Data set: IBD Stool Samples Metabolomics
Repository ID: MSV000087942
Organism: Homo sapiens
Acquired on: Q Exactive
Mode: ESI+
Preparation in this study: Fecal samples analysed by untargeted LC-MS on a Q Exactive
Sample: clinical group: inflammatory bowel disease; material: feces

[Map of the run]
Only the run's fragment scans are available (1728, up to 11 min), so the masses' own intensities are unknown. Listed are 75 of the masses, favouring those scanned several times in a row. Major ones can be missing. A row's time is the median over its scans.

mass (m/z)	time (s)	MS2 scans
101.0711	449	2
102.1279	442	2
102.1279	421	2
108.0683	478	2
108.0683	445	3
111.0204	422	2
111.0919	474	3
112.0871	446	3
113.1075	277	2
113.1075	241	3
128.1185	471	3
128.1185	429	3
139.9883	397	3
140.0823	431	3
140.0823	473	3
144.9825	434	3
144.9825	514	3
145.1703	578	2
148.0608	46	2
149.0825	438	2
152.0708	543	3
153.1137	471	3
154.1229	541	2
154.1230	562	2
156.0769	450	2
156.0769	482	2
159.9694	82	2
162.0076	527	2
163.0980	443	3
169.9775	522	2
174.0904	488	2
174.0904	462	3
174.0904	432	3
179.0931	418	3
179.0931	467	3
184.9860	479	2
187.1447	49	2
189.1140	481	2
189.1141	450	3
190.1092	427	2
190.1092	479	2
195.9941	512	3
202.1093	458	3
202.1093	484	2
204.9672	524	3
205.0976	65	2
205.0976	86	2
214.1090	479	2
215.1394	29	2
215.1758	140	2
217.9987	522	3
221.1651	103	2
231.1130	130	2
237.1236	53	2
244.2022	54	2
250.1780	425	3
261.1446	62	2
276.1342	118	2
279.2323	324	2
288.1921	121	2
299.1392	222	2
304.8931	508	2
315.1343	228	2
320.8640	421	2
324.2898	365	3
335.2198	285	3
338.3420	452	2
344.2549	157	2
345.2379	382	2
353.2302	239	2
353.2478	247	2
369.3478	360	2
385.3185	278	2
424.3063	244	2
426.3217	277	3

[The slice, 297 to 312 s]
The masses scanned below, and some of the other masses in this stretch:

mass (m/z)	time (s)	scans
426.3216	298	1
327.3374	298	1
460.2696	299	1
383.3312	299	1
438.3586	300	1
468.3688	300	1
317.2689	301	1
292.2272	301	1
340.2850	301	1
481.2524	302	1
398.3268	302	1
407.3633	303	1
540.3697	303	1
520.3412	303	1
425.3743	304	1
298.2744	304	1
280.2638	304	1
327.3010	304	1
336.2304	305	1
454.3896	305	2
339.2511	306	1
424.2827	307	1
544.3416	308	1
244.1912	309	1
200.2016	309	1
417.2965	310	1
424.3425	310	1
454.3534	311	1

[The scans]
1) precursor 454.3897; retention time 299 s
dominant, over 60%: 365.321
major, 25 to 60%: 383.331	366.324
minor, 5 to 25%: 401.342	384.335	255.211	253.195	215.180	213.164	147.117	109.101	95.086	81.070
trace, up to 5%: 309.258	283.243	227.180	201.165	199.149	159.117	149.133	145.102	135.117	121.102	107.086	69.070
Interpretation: Likely formula C27H48O4 ([M+NH4]+, ion C27H52NO4+). Estimated probability 0.99.
Peak assignments:
  401.342 = C27H45O2+ (loss of 2 H2O + NH3)
  383.331 = C27H43O+
  365.321 = C27H41+
  227.180 = C17H23+
  215.180 = C16H23+
  213.164 = C16H21+
  147.117 = C11H15+
  145.102 = C11H13+
  109.101 = C8H13+
  107.086 = C8H11+
  95.086 = C7H11+
  81.070 = C6H9+
Candidates for C27H48O4 [M+NH4]+, with the chance of each:
  Cholestane-3,7,12,25-tetrol, CC(CCCC(C)(C)O)C1CCC2C3C(O)CC4CC(O)CCC4(C)C3CC(O)C12C: 11%
  5beta-cholestane-3alpha,7alpha,12alpha,26-tetrol, CC(CO)CCCC(C)C1CCC2C3C(O)CC4CC(O)CCC4(C)C3CC(O)C12C: 8%
  5beta-cholestane-3alpha,7alpha,12alpha,24-tetrol, CC(C)C(O)CCC(C)C1CCC2C3C(O)CC4CC(O)CCC4(C)C3CC(O)C12C: 5%
  5beta-Cholestane-3alpha,7alpha,12alpha,23-tetrol, CC(C)CC(O)CC(C)C1CCC2C3C(O)CC4CC(O)CCC4(C)C3CC(O)C12C: 3%
  none of these: 73%

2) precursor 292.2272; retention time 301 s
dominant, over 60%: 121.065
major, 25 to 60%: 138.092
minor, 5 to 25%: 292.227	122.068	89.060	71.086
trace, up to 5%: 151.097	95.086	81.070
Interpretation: Putatively N-[2-(4-hydroxyphenyl)ethyl]decanamide (C18H29NO2, [M+H]+): O=C(CCCCCCCCC)NCCc1ccc(O)cc1.
Peak assignments:
  292.227 = C18H30NO2+ (precursor)
  138.092 = C8H12NO+
  121.065 = C8H9O+
  95.086 = C7H11+
  81.070 = C6H9+
  71.086 = C5H11+

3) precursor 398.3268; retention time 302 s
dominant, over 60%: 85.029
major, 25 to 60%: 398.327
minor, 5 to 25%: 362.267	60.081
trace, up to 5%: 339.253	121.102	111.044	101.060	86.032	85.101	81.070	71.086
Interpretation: CAR 16:1, C23H43NO4, [M+H]+; acylcarnitine by its class-specific fragments. The chain is known only by its carbons and double bonds.
Peak assignments:
  398.327 = C23H44NO4+ (precursor)
  85.029 = C4H5O2+
  60.081 = C3H10N+

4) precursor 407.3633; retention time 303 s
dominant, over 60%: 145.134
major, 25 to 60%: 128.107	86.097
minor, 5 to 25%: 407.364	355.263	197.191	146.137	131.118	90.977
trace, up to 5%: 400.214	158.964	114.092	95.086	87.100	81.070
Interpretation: Likely formula C25H46N2O2 ([M+H]+, ion C25H47N2O2+). Estimated probability 0.93.
Peak assignments:
  407.364 = C25H47N2O2+ (precursor)
  197.191 = C13H25O+
  145.134 = C7H17N2O+
  131.118 = C6H15N2O+
  128.107 = C7H14NO+
  114.092 = C6H12NO+
  86.097 = C5H12N+

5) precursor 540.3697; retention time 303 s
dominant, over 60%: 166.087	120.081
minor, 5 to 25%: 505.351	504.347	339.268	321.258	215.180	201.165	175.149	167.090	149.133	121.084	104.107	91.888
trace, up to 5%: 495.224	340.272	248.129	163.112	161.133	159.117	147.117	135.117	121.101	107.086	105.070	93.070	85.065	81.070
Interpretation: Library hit: Phenylalanine conjugated chenodeoxycholic acid; C33H49NO5; [M+H]+; CC(CCC(=O)NC(Cc1ccccc1)C(=O)O)C1CCC2C3C(O)CC4CC(O)CCC4(C)C3CCC12C. Could also be Phe-HDCA (CC(CCC(=O)NC(Cc1ccccc1)C(=O)O)C1CCC2C3CC(O)C4CC(O)CCC4(C)C3CCC12C).
Peak assignments:
  504.347 = C33H46NO3+ (loss of 2 H2O)
  339.268 = C24H35O+
  321.258 = C24H33+
  248.129 = C14H18NO3+
  215.180 = C16H23+
  201.165 = C15H21+
  175.149 = C13H19+
  166.087 = C9H12NO2+
  163.112 = C11H15O+
  161.133 = C12H17+
  159.117 = C12H15+
  149.133 = C11H17+
  147.117 = C11H15+
  135.117 = C10H15+
  120.081 = C8H10N+
  107.086 = C8H11+
  105.070 = C8H9+
  93.070 = C7H9+
  85.065 = C5H9O+
  81.070 = C6H9+

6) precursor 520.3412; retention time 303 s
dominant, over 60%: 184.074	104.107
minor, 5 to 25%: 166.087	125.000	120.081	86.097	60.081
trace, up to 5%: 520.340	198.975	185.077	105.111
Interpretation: lysophosphatidylcholine; LPC 18:2; C26H50NO7P; [M+H]+. Double-bond position and branching are not determined.
Peak assignments:
  520.340 = C26H51NO7P+ (precursor)
  184.074 = C5H15NO4P+
  166.087 = C9H12NO2+
  125.000 = C2H6O4P+
  120.081 = C8H10N+
  104.107 = C5H14NO+
  86.097 = C5H12N+
  60.081 = C3H10N+

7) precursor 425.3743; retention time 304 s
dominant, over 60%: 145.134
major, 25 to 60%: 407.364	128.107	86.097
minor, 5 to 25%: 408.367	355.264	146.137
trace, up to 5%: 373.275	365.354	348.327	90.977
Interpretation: Likely formula C25H48N2O3 ([M+H]+, ion C25H49N2O3+). Estimated probability 0.89.
Peak assignments:
  407.364 = C25H47N2O2+ (loss of H2O)
  145.134 = C7H17N2O+
  128.107 = C7H14NO+
  86.097 = C5H12N+

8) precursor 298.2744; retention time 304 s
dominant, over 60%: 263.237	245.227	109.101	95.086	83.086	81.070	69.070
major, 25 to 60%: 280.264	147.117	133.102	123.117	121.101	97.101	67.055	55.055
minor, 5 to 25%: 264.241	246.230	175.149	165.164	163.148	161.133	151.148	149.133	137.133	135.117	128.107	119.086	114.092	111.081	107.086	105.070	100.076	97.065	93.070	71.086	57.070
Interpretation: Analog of FA 18:2; mass difference +17.0265, +H3N. 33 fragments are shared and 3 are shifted. That gives C18H36NO2+. Most simply ammonia added, most simply the ammonium adduct of the same compound, position undetermined. The formula is firmer than the structure.
Peak assignments:
  280.264 = C18H34NO+ (loss of H2O)
  263.237 = C18H31O+ (loss of H2O + NH3)
  245.227 = C18H29+ (loss of 2 H2O + NH3)
  165.164 = C12H21+
  163.148 = C12H19+
  161.133 = C12H17+
  151.148 = C11H19+
  149.133 = C11H17+
  147.117 = C11H15+
  137.133 = C10H17+
  135.117 = C10H15+
  133.102 = C10H13+
  128.107 = C7H14NO+
  123.117 = C9H15+
  121.101 = C9H13+
  119.086 = C9H11+
  114.092 = C6H12NO+
  111.081 = C7H11O+
  109.101 = C8H13+
  107.086 = C8H11+
  105.070 = C8H9+
  97.101 = C7H13+
  97.065 = C6H9O+
  95.086 = C7H11+
  93.070 = C7H9+
  83.086 = C6H11+
  81.070 = C6H9+
  71.086 = C5H11+
  69.070 = C5H9+
  67.055 = C5H7+
  57.070 = C4H9+

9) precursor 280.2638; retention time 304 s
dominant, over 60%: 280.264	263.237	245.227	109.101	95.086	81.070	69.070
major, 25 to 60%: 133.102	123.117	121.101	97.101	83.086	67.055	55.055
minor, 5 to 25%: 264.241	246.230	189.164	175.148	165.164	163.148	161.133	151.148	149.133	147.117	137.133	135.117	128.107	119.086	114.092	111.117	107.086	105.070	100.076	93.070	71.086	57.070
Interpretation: Ion formula C18H34NO+; adduct and structure open. Estimated probability 1.00.
Peak assignments:
  280.264 = C18H34NO+ (precursor)
  263.237 = C18H31O+ (loss of NH3)
  245.227 = C18H29+ (loss of H2O + NH3)
  165.164 = C12H21+
  163.148 = C12H19+
  151.148 = C11H19+
  149.133 = C11H17+
  147.117 = C11H15+
  137.133 = C10H17+
  135.117 = C10H15+
  133.102 = C10H13+
  128.107 = C7H14NO+
  123.117 = C9H15+
  121.101 = C9H13+
  119.086 = C9H11+
  114.092 = C6H12NO+
  111.117 = C8H15+
  109.101 = C8H13+
  107.086 = C8H11+
  105.070 = C8H9+
  100.076 = C5H10NO+
  97.101 = C7H13+
  95.086 = C7H11+
  93.070 = C7H9+
  83.086 = C6H11+
  81.070 = C6H9+
  71.086 = C5H11+
  69.070 = C5H9+
  67.055 = C5H7+
  57.070 = C4H9+
  55.055 = C4H7+

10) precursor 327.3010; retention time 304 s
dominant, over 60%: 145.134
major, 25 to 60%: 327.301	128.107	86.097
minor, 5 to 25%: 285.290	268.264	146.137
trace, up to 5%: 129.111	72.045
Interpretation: Likely formula C19H38N2O2 ([M+H]+, ion C19H39N2O2+). Estimated probability 0.99. Likely class: Carboximidic acids and derivatives.
Peak assignments:
  327.301 = C19H39N2O2+ (precursor)
  285.290 = C17H37N2O+ (loss of C2H2O)
  268.264 = C17H34NO+ (loss of C2H5NO)
  145.134 = C7H17N2O+
  128.107 = C7H14NO+
  86.097 = C5H12N+
Candidates for C19H38N2O2 [M+H]+, with the chance of each:
  CCCCCCCCCCCC(=O)NCCCCCNC(C)=O (in silico): 21%
  none of these: 79%

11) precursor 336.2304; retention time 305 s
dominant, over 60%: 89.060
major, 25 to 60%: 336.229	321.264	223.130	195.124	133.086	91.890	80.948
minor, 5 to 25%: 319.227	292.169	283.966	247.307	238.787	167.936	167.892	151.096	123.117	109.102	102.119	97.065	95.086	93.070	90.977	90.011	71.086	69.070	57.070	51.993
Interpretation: Ion formula C18H35KNO2+; adduct and structure open. This ion alone may not settle the call.

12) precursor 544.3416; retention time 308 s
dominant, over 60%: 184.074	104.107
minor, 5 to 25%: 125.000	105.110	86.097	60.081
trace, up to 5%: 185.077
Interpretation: lysophosphatidylcholine; LPC 20:4; C28H50NO7P; [M+H]+. Double-bond position and branching are not determined.
Peak assignments:
  184.074 = C5H15NO4P+
  125.000 = C2H6O4P+
  104.107 = C5H14NO+
  86.097 = C5H12N+
  60.081 = C3H10N+

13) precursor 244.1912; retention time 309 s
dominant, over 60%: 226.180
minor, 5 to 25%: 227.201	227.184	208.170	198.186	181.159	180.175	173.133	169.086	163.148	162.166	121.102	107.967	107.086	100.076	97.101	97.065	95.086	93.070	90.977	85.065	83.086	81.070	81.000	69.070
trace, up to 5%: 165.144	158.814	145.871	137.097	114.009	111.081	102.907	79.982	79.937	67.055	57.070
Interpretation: Likely formula C13H25NO3 ([M+H]+, ion C13H26NO3+). Estimated probability 0.94. Likely class: Fatty Acyls.
Peak assignments:
  226.180 = C13H24NO2+ (loss of H2O)
  208.170 = C13H22NO+ (loss of 2 H2O)
  198.186 = C12H24NO+ (loss of CH2O2)
  181.159 = C12H21O+ (loss of CH5NO2)
  180.175 = C12H22N+ (loss of CH2O2 + H2O)
  173.133 = C13H17+
  163.148 = C12H19+
  121.102 = C9H13+
  111.081 = C7H11O+
  107.086 = C8H11+
  100.076 = C5H10NO+
  97.101 = C7H13+
  97.065 = C6H9O+
  95.086 = C7H11+
  93.070 = C7H9+
  85.065 = C5H9O+
  83.086 = C6H11+
  81.070 = C6H9+
  69.070 = C5H9+
  67.055 = C5H7+
  57.070 = C4H9+
Candidates for C13H25NO3 [M+H]+, with the chance of each:
  13-amino-13-oxotridecanoic acid, NC(=O)CCCCCCCCCCCC(=O)O (in silico): 13%
  N-Undecanoylglycine, CCCCCCCCCCC(=O)NCC(=O)O: 5%
  none of these: 82%

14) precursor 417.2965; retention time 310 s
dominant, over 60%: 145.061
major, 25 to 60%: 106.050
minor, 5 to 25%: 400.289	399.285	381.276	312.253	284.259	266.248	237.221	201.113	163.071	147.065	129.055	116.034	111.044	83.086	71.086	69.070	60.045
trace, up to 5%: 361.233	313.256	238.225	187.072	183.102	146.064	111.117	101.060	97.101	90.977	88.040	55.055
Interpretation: Likely formula C21H40N2O6 ([M+H]+, ion C21H41N2O6+). Estimated probability 0.97.
Peak assignments:
  399.285 = C21H39N2O5+ (loss of H2O)
  381.276 = C21H37N2O4+ (loss of 2 H2O)
  312.253 = C18H34NO3+
  284.259 = C17H34NO2+
  266.248 = C17H32NO+
  237.221 = C16H29O+
  201.113 = C10H17O4+
  163.071 = C5H11N2O4+
  145.061 = C5H9N2O3+
  129.055 = C6H9O3+
  116.034 = C4H6NO3+
  111.044 = C6H7O2+
  106.050 = C3H8NO3+
  88.040 = C3H6NO2+
  83.086 = C6H11+
  71.086 = C5H11+
  69.070 = C5H9+
  60.045 = C2H6NO+
Candidates for C21H40N2O6 [M+H]+, with the chance of each:
  CCCCCCCCCCCCCC(O)CC(=O)NCC(=O)NC(CO)C(=O)O (in silico): 15%
  CC(C)CCCCCCCCCCC(O)CC(=O)NCC(=O)NC(CO)C(=O)O (in silico): 6%
  none of these: 79%

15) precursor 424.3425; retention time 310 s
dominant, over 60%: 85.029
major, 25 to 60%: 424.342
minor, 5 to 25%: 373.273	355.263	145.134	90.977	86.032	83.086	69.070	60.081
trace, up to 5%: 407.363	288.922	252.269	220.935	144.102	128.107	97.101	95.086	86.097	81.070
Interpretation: Ion formula C25H46NO4+; adduct and structure open. Estimated probability 1.00.
Peak assignments:
  424.342 = C25H46NO4+ (precursor)
  252.269 = C17H34N+
  128.107 = C7H14NO+
  86.097 = C5H12N+
  85.029 = C4H5O2+
  83.086 = C6H11+
  69.070 = C5H9+
  60.081 = C3H10N+

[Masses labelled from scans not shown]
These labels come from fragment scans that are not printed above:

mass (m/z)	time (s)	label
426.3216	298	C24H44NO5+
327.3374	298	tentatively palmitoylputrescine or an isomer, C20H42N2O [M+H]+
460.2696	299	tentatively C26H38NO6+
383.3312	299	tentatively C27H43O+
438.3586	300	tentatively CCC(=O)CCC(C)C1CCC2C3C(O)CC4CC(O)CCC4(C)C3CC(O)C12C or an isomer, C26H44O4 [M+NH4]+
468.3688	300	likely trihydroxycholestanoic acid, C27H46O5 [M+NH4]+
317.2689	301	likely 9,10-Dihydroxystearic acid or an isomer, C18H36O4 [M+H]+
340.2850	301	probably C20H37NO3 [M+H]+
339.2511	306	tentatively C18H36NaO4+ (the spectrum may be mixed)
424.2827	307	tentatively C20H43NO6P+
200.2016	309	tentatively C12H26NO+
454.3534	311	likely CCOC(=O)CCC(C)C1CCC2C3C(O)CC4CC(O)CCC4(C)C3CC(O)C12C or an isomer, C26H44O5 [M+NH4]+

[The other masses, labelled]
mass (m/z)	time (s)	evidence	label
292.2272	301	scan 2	putatively N-[2-(4-hydroxyphenyl)ethyl]decanamide, C18H29NO2 [M+H]+
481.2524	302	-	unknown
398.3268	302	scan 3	CAR 16:1, C23H43NO4 [M+H]+
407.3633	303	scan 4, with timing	probably [M+H-H2O]+ of the molecule that gives 425.3743 (C25H48N2O3)
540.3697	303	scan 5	putatively Phenylalanine conjugated chenodeoxycholic acid or an isomer, C33H49NO5 [M+H]+
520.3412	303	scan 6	LPC 18:2, C26H50NO7P [M+H]+
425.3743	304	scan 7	probably C25H48N2O3 [M+H]+
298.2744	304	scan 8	C18H36NO2+
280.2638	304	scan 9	C18H34NO+
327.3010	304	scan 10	probably C19H38N2O2 [M+H]+
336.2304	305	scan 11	probably C18H35KNO2+
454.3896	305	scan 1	probably C27H48O4 [M+NH4]+
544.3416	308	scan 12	LPC 20:4, C28H50NO7P [M+H]+
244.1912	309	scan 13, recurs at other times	probably C13H25NO3 [M+H]+ (perhaps background, or a peak's tail)
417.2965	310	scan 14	probably C21H40N2O6 [M+H]+
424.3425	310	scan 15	C25H46NO4+

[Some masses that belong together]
- At 304 s, 2 masses probably come from one molecule, C25H48N2O3: 425.3743 [M+H]+ and 407.3633 [M+H-H2O]+.